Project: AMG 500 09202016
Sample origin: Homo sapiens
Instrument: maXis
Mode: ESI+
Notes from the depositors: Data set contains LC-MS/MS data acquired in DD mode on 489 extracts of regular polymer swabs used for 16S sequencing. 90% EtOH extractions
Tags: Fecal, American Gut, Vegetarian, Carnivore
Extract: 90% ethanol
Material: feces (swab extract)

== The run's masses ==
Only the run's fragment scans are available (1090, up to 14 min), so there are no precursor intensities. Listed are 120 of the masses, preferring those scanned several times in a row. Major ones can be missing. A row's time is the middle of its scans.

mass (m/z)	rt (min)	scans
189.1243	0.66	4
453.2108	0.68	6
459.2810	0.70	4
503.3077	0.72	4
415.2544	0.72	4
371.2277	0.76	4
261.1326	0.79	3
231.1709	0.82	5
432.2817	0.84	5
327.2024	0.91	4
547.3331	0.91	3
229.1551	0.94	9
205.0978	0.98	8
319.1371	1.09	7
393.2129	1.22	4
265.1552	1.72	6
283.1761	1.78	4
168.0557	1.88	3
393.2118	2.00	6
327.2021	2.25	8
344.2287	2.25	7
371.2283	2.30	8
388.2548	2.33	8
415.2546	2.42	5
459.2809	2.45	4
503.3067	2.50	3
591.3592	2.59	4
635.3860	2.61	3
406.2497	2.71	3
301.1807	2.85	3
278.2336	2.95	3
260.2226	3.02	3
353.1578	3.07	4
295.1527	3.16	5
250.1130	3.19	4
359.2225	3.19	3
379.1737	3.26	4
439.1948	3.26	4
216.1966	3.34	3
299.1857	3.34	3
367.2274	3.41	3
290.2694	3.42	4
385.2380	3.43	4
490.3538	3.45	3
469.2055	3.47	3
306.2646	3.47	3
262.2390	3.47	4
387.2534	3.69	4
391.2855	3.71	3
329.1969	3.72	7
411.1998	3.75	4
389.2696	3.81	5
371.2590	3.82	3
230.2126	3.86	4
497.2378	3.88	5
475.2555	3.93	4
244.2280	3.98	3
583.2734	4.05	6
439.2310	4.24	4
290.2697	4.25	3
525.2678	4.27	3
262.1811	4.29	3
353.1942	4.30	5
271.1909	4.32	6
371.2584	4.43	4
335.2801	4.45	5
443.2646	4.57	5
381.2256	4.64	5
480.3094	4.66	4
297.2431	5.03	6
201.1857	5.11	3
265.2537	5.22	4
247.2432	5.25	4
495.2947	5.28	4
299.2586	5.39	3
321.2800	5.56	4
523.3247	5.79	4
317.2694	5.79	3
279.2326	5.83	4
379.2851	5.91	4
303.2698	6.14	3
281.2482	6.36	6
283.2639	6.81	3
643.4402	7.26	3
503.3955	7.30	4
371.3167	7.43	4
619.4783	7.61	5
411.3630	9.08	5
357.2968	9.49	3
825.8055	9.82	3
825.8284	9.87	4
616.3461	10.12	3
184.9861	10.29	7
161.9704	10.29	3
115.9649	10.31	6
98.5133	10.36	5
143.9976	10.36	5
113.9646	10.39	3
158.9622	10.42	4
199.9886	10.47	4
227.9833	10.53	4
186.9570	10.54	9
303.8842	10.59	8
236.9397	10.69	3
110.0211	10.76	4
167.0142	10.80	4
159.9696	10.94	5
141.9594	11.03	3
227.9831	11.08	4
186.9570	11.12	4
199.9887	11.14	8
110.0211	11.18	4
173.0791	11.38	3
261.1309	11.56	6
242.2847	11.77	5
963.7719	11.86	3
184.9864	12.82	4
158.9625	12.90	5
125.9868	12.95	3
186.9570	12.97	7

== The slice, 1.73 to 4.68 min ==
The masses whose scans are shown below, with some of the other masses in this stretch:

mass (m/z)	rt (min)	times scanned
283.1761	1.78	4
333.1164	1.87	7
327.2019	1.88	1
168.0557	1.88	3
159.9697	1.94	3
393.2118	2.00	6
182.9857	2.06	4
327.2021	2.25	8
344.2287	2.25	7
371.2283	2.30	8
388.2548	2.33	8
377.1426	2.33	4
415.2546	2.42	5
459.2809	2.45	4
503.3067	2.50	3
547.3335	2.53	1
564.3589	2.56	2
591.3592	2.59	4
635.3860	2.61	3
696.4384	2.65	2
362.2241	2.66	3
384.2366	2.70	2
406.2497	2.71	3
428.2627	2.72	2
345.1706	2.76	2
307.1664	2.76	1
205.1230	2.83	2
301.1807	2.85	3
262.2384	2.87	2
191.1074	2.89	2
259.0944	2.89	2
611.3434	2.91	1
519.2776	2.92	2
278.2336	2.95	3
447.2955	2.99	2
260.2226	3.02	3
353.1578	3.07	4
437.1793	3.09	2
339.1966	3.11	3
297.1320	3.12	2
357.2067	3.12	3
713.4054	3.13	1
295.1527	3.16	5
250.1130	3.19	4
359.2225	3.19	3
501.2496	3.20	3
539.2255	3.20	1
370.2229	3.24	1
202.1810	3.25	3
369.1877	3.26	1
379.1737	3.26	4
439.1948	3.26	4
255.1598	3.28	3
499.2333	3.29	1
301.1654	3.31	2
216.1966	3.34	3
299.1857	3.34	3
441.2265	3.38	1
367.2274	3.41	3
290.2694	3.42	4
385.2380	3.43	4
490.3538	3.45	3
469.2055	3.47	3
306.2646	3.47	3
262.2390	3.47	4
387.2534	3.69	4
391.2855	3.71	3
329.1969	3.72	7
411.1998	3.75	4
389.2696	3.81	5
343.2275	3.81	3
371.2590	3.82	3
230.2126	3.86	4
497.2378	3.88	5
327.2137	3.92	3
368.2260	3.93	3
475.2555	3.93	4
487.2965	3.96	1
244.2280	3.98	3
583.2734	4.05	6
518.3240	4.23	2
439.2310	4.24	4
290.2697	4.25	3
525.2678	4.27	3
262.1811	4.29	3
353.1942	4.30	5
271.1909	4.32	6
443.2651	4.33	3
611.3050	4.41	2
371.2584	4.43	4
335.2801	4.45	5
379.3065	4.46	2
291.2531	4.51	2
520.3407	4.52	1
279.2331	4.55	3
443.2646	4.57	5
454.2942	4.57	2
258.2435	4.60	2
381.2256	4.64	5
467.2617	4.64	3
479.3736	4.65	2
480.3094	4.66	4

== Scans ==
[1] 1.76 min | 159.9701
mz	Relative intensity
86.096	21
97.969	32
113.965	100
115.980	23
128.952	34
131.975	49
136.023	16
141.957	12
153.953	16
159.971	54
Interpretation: Best ion formula, uncertain: C4H2NO4S+.
Fragment ions: 159.971 = C4H2NO4S+ precursor; 131.975 = C3H2NO3S+; 115.980 = C3H2NO2S+; 113.965 = C3NO2S+

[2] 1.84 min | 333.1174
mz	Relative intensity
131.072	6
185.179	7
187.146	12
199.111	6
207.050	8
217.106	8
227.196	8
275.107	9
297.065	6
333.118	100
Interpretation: No confident formula. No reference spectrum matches.

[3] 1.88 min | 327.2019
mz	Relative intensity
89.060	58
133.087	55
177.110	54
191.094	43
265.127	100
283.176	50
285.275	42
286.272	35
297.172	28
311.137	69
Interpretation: Best ion formula, uncertain: C14H31O8+. Some main peaks are unassigned, so the spectrum may be mixed.

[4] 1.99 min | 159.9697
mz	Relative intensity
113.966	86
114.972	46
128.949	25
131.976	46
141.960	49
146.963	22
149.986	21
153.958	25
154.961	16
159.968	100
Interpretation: Likely inorganic or metal-containing ion.

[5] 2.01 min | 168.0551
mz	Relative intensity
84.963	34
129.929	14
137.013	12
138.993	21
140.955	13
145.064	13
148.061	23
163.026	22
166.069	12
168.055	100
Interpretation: Precursor loses CH5N to 137.013. No confident formula. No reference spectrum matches.

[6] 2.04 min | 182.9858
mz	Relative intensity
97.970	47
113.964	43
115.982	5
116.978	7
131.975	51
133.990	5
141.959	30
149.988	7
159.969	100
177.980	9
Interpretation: Likely inorganic or metal-containing ion.

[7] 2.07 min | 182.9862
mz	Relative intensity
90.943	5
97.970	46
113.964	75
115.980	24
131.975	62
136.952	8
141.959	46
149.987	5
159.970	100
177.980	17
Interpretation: Likely inorganic or metal-containing ion.

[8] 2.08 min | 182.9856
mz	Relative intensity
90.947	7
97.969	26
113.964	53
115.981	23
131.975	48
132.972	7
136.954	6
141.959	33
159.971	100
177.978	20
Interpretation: Likely inorganic or metal-containing ion.

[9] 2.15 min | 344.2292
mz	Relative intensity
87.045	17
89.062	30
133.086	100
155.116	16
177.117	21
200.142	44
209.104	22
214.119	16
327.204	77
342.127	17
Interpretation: Best ion formula, uncertain: C14H34NO8+. This scan alone may not settle the call.

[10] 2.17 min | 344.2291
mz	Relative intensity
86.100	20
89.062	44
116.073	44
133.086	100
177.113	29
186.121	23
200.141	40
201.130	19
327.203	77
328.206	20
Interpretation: Tentatively heptaethylene glycol, OCCOCCOCCOCCOCCOCCOCCO (C14H30O8, [M+NH4]+).
Structure candidates for C14H30O8 [M+NH4]+, most likely first: heptaethylene glycol, OCCOCCOCCOCCOCCOCCOCCO (0.56); not listed (0.44)
Fragment ions: 327.203 = C14H31O8+; 177.113 = C8H17O4+; 133.086 = C6H13O3+

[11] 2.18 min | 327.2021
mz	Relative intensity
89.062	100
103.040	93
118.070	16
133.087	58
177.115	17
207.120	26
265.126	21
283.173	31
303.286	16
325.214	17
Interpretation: Appears at about the same time as scan 10, and together they fit one molecule, C14H30O8, as [M+NH4]+ there and [M+H]+ here. The ion is then C14H31O8+.

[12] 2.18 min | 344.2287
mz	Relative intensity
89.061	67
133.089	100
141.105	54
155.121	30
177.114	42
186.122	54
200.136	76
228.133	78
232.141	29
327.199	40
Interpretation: Best ion formula, uncertain: C14H34NO8+. Some main peaks are unassigned, so the spectrum may be mixed.

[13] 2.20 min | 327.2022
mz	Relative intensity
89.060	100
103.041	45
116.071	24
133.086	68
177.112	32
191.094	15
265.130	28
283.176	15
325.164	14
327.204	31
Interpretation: Elutes with scan 10, and together they fit one molecule, C14H30O8, as [M+NH4]+ there and [M+H]+ here. Tentatively heptaethylene glycol, OCCOCCOCCOCCOCCOCCOCCO (C14H30O8, [M+H]+). Likely class: Organooxygen compounds.
Structure candidates for C14H30O8 [M+H]+, most likely first: heptaethylene glycol, OCCOCCOCCOCCOCCOCCOCCO (0.68); not listed (0.32)
Fragment ions: 327.204 = C14H31O8+ precursor; 283.176 = C12H27O7+; 265.130 = C11H21O7+; 177.112 = C8H17O4+; 133.086 = C6H13O3+; 89.060 = C4H9O2+

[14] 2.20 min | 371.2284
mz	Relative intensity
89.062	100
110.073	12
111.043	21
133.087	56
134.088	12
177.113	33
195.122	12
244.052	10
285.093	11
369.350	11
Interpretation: Composition C16H35O9+; not identified further. This scan alone may not settle the call. Some main peaks are unassigned, so the spectrum may be mixed.

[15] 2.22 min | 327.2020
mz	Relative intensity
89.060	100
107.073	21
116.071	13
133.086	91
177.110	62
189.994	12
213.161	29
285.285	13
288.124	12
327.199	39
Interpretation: Elutes with scan 10, and together they fit one molecule, C14H30O8, as [M+NH4]+ there and [M+H]+ here. Tentatively heptaethylene glycol, OCCOCCOCCOCCOCCOCCOCCO (C14H30O8, [M+H]+). Likely class: Organooxygen compounds.
Structure candidates for C14H30O8 [M+H]+, most likely first: heptaethylene glycol, OCCOCCOCCOCCOCCOCCOCCO (0.56); not listed (0.44)
Fragment ions: 327.199 = C14H31O8+ precursor; 133.086 = C6H13O3+; 89.060 = C4H9O2+

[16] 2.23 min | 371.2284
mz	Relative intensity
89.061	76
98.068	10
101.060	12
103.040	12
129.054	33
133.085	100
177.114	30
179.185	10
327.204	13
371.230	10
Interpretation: Composition C16H35O9+; not identified further. This scan alone may not settle the call.

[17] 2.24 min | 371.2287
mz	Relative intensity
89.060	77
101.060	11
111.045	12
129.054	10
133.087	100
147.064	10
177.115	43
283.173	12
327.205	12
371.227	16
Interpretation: Best ion formula, uncertain: C16H35O9+.
Fragment ions: 133.087 = C6H13O3+; 111.045 = C6H7O2+; 101.060 = C5H9O2+; 89.060 = C4H9O2+

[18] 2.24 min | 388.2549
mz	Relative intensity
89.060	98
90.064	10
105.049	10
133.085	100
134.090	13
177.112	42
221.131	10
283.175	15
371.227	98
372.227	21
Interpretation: Best ion formula, uncertain: C16H38NO9+. This scan alone may not settle the call.

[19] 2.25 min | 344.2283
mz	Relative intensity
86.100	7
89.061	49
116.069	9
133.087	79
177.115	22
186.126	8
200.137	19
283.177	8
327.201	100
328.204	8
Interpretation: Composition C14H34NO8+; not identified further. Likely class: Organooxygen compounds. This scan alone may not settle the call.
Fragment ions: 283.177 = C12H27O7+; 177.115 = C11H15NO+•; 133.087 = C6H13O3+; 89.061 = C4H9O2+

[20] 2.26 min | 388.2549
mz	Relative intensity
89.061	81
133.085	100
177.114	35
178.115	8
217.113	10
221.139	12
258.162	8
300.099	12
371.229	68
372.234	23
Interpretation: Best ion formula, uncertain: C16H38NO9+. This scan alone may not settle the call.

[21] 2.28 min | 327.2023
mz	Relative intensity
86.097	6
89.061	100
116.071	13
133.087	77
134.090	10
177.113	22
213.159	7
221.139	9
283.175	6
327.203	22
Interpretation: Appears at about the same time as scan 10, and together they fit one molecule, C14H30O8, as [M+NH4]+ there and [M+H]+ here. Best structure, with high confidence: heptaethylene glycol, OCCOCCOCCOCCOCCOCCOCCO (C14H30O8, [M+H]+). Likely class: Organooxygen compounds. This scan alone may not settle the call.
Structure candidates for C14H30O8 [M+H]+, most likely first: heptaethylene glycol, OCCOCCOCCOCCOCCOCCOCCO (0.93); not listed (0.07)
Fragment ions: 327.203 = C14H31O8+ precursor; 283.175 = C12H27O7+; 221.139 = C10H21O5+; 177.113 = C8H17O4+; 133.087 = C6H13O3+; 89.061 = C4H9O2+

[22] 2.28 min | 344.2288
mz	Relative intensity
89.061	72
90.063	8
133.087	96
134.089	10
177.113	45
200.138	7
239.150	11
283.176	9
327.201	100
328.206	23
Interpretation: Comes out with scan 21, and the two masses fit one molecule, C14H30O8, as [M+H]+ there and [M+NH4]+ here. The ion is then C14H34NO8+.

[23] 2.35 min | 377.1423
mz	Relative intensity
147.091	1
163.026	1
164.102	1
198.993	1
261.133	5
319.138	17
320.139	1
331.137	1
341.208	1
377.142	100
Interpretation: Best ion formula, uncertain: C14H26NaO10+.
Fragment ions: 377.142 = C14H26NaO10+ precursor; 331.137 = C13H24NaO8+; 319.138 = C12H24NaO8+; 261.133 = C10H22NaO6+

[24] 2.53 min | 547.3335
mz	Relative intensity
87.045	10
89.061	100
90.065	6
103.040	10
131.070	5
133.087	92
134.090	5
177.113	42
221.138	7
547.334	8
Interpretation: Composition C24H51O13+; not identified further. Likely class: Organooxygen compounds.
Fragment ions: 547.334 = C24H51O13+ precursor; 177.113 = C8H17O4+; 133.087 = C6H13O3+; 131.070 = C6H11O3+; 103.040 = C4H7O3+; 89.061 = C4H9O2+; 87.045 = C4H7O2+

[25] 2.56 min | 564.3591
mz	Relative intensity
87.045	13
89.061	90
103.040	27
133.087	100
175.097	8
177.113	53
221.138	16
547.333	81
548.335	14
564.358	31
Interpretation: Level 3: C24H50O13 | [M+NH4]+ | dodecaethylene glycol or isomer | OCCOCCOCCOCCOCCOCCOCCOCCOCCOCCOCCOCCO. Compound class: Organic oxygen compounds / Organooxygen compounds.
Fragment ions: 564.358 = C24H54NO13+ precursor; 547.333 = C24H51O13+; 177.113 = C8H17O4+; 175.097 = C8H15O4+; 133.087 = C6H13O3+; 89.061 = C4H9O2+; 87.045 = C4H7O2+

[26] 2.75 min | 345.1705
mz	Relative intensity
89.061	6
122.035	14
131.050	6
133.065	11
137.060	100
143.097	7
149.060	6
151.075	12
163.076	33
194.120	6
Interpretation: Composition C20H25O5+; not identified further.
Structure candidates, most likely first: Secoisolariciresinol, COc1cc(CC(CO)C(CO)Cc2ccc(O)c(OC)c2)ccc1O as [M+H-H2O]+ (0.10); 3,4-Divanillyltetrahydrofuran, COc1cc(CC2COCC2Cc2ccc(O)c(OC)c2)ccc1O as [M+H]+ (0.09); C=CCC1CC2(C(C)Cc3ccc(OC)c(O)c3)OCOC2=CC1=O as [M+H]+ (0.06); not listed (0.75)
Fragment ions: 163.076 = C10H11O2+; 151.075 = C9H11O2+; 149.060 = C9H9O2+; 137.060 = C8H9O2+; 133.065 = C9H9O+; 131.050 = C9H7O+

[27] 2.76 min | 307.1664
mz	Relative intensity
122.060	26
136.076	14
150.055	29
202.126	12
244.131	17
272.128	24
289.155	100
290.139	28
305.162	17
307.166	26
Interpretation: Composition C16H23N2O4+; not identified further.
Fragment ions: 290.139 = C16H20NO4+; 289.155 = C16H21N2O3+; 150.055 = C8H8NO2+; 136.076 = C8H10NO+; 122.060 = C7H8NO+

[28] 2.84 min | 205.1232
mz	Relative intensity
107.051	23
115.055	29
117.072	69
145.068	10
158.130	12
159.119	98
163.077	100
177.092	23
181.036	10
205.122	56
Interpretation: Precursor loses C2H4 to 177.092, C3H6 to 163.077, CH2O2 to 159.119. By mass alone: 115.055 C9H7+. No confident formula. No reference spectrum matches.

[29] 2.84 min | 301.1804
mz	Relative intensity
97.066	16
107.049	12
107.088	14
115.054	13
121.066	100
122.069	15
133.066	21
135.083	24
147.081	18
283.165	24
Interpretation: Composition C19H25O3+; not identified further.
Structure candidates for C19H24O3 [M+H]+, most likely first: Testolactone, CC12CCC3C(CCC4=CC(=O)C=CC43C)C1CCC(=O)O2 (0.36); 9alpha-hydroxyandrosta-1,4-diene-3,17-dione, CC12CCC3(O)C(CCC4=CC(=O)C=CC43C)C1CCC2=O (0.16); adrenosterone, CC12CC(=O)C3C(CCC4=CC(=O)CCC43C)C1CCC2=O (0.07); CC12CCC3C(CCC4=CC(=O)C=CC43C)C1CC(=O)OC2 (0.06); not listed (0.35)
Fragment ions: 147.081 = C10H11O+; 133.066 = C9H9O+; 121.066 = C8H9O+; 115.054 = C9H7+; 107.049 = C7H7O+

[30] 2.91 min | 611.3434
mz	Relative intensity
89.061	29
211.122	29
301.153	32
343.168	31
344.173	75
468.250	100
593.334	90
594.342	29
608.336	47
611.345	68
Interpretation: Likely formula C33H46N4O7 ([M+H]+, ion C33H47N4O7+). Likely class: Tetrapyrroles and derivatives.
Fragment ions: 594.342 = C33H46N4O6+•; 593.334 = C33H45N4O6+; 468.250 = C26H34N3O5+; 344.173 = C16H26NO7+; 343.168 = C19H23N2O4+; 211.122 = C11H17NO3+•

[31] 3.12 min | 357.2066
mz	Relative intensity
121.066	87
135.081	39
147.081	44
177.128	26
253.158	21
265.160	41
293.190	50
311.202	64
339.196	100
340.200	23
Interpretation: Composition C22H29O4+; not identified further. Likely class: Steroids and steroid derivatives.
Fragment ions: 339.196 = C22H27O3+; 311.202 = C21H27O2+; 293.190 = C21H25O+; 265.160 = C19H21O+; 177.128 = C12H17O+; 147.081 = C10H11O+; 135.081 = C9H11O+; 121.066 = C8H9O+

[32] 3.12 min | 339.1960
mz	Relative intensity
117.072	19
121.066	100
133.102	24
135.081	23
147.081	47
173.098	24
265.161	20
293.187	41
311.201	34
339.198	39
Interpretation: Composition C22H27O3+; not identified further.
Structure candidates, most likely first: CC1CC2C3CCC4=CC(=O)C=CC4(C)C3C=CC2(C)C1(O)C(=O)CO as [M+H-H2O]+ (0.21); CC12C=CC(=O)C=C1CCC1C2C=CC2(C)C1CCC21CCC(=O)O1 as [M+H]+ (0.19); CC1CC2C3CCC4=CC(=O)C=CC4(C)C34OC4CC2(C)C1C(=O)CO as [M+H-H2O]+ (0.03); not listed (0.57)
Fragment ions: 339.198 = C22H27O3+ precursor; 311.201 = C21H27O2+; 265.161 = C19H21O+; 173.098 = C12H13O+; 147.081 = C10H11O+; 135.081 = C9H11O+; 133.102 = C10H13+; 121.066 = C8H9O+

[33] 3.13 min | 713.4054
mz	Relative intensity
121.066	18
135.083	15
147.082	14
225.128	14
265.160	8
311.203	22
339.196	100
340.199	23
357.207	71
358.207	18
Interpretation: Composition C44H57O8+; not identified further. Likely class: Steroids and steroid derivatives.
Fragment ions: 357.207 = C22H29O4+; 339.196 = C22H27O3+; 311.203 = C21H27O2+; 265.160 = C19H21O+; 225.128 = C16H17O+; 147.082 = C10H11O+; 121.066 = C8H9O+

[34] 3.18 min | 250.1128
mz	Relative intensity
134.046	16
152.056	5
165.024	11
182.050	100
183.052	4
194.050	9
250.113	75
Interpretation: Likely formula C11H15N5S ([M+H]+, ion C11H16N5S+). Likely class: Imidazopyrimidines.
Structure candidates for C11H15N5S [M+H]+, most likely first: N-(3-methylbut-2-enyl)-2-methylsulfanyl-7H-purin-6-amine, CSc1nc(NCC=C(C)C)c2[nH]cnc2n1 (0.34); not listed (0.66)
Fragment ions: 250.113 = C11H16N5S+ precursor; 194.050 = C7H8N5S+; 182.050 = C6H8N5S+; 165.024 = C6H5N4S+; 134.046 = C5H4N5+

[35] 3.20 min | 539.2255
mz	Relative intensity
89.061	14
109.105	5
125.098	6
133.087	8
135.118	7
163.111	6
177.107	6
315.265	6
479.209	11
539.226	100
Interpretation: By mass alone: 135.118 C10H15+, 133.087 C6H13O3+. Often a marker: 133.087 (polyethylene glycol unit); isomers are possible. No confident formula. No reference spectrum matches.

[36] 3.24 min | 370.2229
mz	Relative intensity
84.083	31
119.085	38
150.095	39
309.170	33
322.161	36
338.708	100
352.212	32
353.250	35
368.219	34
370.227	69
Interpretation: By mass alone: 119.085 C9H11+. No confident formula. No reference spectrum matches.

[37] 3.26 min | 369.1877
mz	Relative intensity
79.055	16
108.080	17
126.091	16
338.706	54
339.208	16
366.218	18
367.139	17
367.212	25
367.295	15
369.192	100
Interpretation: No confident formula. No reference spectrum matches.

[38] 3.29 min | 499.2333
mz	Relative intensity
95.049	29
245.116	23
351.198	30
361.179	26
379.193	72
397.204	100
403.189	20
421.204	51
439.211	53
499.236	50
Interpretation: Composition C28H35O8+; not identified further.
Fragment ions: 499.236 = C28H35O8+ precursor; 421.204 = C26H29O5+; 397.204 = C24H29O5+; 379.193 = C24H27O4+; 351.198 = C23H27O3+; 95.049 = C6H7O+

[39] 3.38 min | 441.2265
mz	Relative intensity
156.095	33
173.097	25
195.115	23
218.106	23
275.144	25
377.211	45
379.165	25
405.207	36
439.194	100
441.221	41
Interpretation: Precursor loses 2 H2O to 405.207, CH2O2 + H2O to 377.211. No confident formula. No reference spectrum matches.

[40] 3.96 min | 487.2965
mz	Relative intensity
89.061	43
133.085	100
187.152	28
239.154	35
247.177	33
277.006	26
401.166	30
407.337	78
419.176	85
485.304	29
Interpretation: No confident formula. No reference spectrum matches.

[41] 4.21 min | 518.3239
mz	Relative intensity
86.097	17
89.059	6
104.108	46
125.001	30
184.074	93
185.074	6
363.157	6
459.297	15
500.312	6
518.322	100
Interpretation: Level 3: LPC 18:3 | C26H48NO7P | [M+H]+.
Fragment ions: 518.322 = C26H49NO7P+ precursor; 184.074 = C5H15NO4P+; 125.001 = C2H6O4P+; 104.108 = C5H14NO+; 86.097 = C5H12N+

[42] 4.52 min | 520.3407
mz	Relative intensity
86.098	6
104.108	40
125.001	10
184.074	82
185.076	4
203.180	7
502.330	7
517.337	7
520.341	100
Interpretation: LPC 18:2, C26H50NO7P, [M+H]+; lysophosphatidylcholine by its class-specific fragments.
Fragment ions: 502.330 = C26H49NO6P+; 203.180 = C15H23+; 184.074 = C5H15NO4P+; 125.001 = C2H6O4P+; 104.108 = C5H14NO+; 86.098 = C5H12N+

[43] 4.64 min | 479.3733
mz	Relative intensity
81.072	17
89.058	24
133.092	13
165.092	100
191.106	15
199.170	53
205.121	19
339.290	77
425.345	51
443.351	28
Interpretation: Composition C29H51O5+; not identified further.
Fragment ions: 425.345 = C29H45O2+; 339.290 = C21H39O3+; 199.170 = C12H23O2+; 165.092 = C10H13O2+

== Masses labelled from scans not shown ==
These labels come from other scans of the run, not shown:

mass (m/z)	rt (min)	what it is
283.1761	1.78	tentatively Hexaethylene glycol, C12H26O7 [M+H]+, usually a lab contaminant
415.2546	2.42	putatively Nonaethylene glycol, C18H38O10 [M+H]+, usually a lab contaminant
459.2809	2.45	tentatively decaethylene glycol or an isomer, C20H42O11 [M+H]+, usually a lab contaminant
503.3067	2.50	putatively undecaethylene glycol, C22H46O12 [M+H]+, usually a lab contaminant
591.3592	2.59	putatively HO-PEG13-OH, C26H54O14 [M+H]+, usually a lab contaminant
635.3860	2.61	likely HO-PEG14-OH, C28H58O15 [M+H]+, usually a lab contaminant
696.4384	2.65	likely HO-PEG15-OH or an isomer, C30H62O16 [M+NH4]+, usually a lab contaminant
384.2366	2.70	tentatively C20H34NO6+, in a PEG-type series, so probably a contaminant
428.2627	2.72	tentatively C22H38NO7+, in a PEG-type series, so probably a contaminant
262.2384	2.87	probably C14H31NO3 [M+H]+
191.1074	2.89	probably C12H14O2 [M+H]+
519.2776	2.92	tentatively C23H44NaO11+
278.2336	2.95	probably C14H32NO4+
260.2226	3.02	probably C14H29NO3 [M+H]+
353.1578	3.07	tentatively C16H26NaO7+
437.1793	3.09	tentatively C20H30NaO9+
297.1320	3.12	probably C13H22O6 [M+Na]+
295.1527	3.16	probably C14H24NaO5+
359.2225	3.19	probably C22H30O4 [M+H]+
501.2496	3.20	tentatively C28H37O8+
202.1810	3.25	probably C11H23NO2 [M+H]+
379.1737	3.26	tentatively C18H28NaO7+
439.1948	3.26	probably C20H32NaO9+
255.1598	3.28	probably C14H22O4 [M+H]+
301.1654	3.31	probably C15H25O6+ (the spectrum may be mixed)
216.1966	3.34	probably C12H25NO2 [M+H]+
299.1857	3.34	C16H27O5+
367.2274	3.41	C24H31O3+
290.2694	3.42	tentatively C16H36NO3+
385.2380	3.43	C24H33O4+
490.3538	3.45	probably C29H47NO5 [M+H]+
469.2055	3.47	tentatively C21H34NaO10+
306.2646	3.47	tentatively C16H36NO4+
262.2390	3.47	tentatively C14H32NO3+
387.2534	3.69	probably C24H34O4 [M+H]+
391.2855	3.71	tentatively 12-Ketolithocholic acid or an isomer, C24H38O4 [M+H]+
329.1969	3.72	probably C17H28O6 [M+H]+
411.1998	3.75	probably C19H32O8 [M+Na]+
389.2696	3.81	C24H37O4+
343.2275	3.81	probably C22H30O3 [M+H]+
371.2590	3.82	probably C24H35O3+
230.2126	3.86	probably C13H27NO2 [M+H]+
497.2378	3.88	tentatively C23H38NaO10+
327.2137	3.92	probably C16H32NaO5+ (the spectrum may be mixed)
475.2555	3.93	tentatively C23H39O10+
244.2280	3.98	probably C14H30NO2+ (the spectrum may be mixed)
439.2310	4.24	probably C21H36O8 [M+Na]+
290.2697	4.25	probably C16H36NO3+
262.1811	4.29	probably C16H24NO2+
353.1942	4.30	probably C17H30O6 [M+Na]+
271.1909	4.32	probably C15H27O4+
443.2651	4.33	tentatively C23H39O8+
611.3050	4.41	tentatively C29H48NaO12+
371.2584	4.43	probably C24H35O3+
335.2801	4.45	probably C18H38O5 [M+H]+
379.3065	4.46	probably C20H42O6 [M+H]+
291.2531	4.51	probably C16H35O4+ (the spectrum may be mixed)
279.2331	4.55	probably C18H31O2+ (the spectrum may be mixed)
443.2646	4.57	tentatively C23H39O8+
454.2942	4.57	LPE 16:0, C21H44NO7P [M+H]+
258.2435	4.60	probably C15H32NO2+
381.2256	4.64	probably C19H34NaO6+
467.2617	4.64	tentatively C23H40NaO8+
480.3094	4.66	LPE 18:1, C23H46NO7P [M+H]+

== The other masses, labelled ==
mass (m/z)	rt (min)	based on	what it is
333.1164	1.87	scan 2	unknown
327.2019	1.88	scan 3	tentatively C14H31O8+ (the spectrum may be mixed), in a PEG-type series, so probably a contaminant
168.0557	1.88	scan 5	unknown
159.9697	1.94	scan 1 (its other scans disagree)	tentatively C4H2NO4S+
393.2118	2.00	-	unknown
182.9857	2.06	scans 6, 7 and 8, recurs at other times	probably an inorganic or metal-containing ion (perhaps background, or a peak's tail)
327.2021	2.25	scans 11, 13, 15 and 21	likely heptaethylene glycol, C14H30O8 [M+H]+, usually a lab contaminant
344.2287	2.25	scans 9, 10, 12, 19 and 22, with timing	probably [M+NH4]+ of the molecule that gives 327.2021 (likely heptaethylene glycol), usually a lab contaminant
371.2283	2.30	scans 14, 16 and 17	probably C16H35O9+ (the spectrum may be mixed), in a PEG-type series, so probably a contaminant
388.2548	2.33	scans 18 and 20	tentatively C16H38NO9+
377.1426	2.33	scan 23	tentatively C14H26NaO10+
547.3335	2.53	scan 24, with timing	probably [M+H]+ of the molecule that gives 564.3589 (tentatively dodecaethylene glycol or an isomer), usually a lab contaminant
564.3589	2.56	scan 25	tentatively dodecaethylene glycol or an isomer, C24H50O13 [M+NH4]+, usually a lab contaminant
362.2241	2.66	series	probably a PEG-type polymer or detergent, one of a series with steps of C2H4O
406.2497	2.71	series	probably a PEG-type polymer or detergent, one of a series with steps of C2H4O
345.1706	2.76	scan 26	C20H25O5+
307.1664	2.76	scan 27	C16H23N2O4+
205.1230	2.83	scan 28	unknown
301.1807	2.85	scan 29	C19H25O3+
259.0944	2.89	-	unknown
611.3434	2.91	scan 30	probably C33H46N4O7 [M+H]+
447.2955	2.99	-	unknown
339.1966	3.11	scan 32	C22H27O3+
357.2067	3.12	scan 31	C22H29O4+
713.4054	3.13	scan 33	C44H57O8+
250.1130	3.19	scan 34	probably C11H15N5S [M+H]+
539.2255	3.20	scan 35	unknown
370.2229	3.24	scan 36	unknown
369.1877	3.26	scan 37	unknown
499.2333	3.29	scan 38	C28H35O8+
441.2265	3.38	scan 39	unknown
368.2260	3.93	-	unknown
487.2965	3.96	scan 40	unknown
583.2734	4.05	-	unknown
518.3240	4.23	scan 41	LPC 18:3, C26H48NO7P [M+H]+
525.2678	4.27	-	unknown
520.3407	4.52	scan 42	LPC 18:2, C26H50NO7P [M+H]+
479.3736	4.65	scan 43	C29H51O5+

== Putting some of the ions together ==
- At 2.25 min, 2 masses probably come from one molecule, likely heptaethylene glycol (C14H30O8), usually a lab contaminant: 327.2021 [M+H]+ and 344.2287 [M+NH4]+.
- At 2.56 min, 2 masses probably come from one molecule, tentatively dodecaethylene glycol or an isomer (C24H50O13), usually a lab contaminant: 564.3589 [M+NH4]+ and 547.3335 [M+H]+.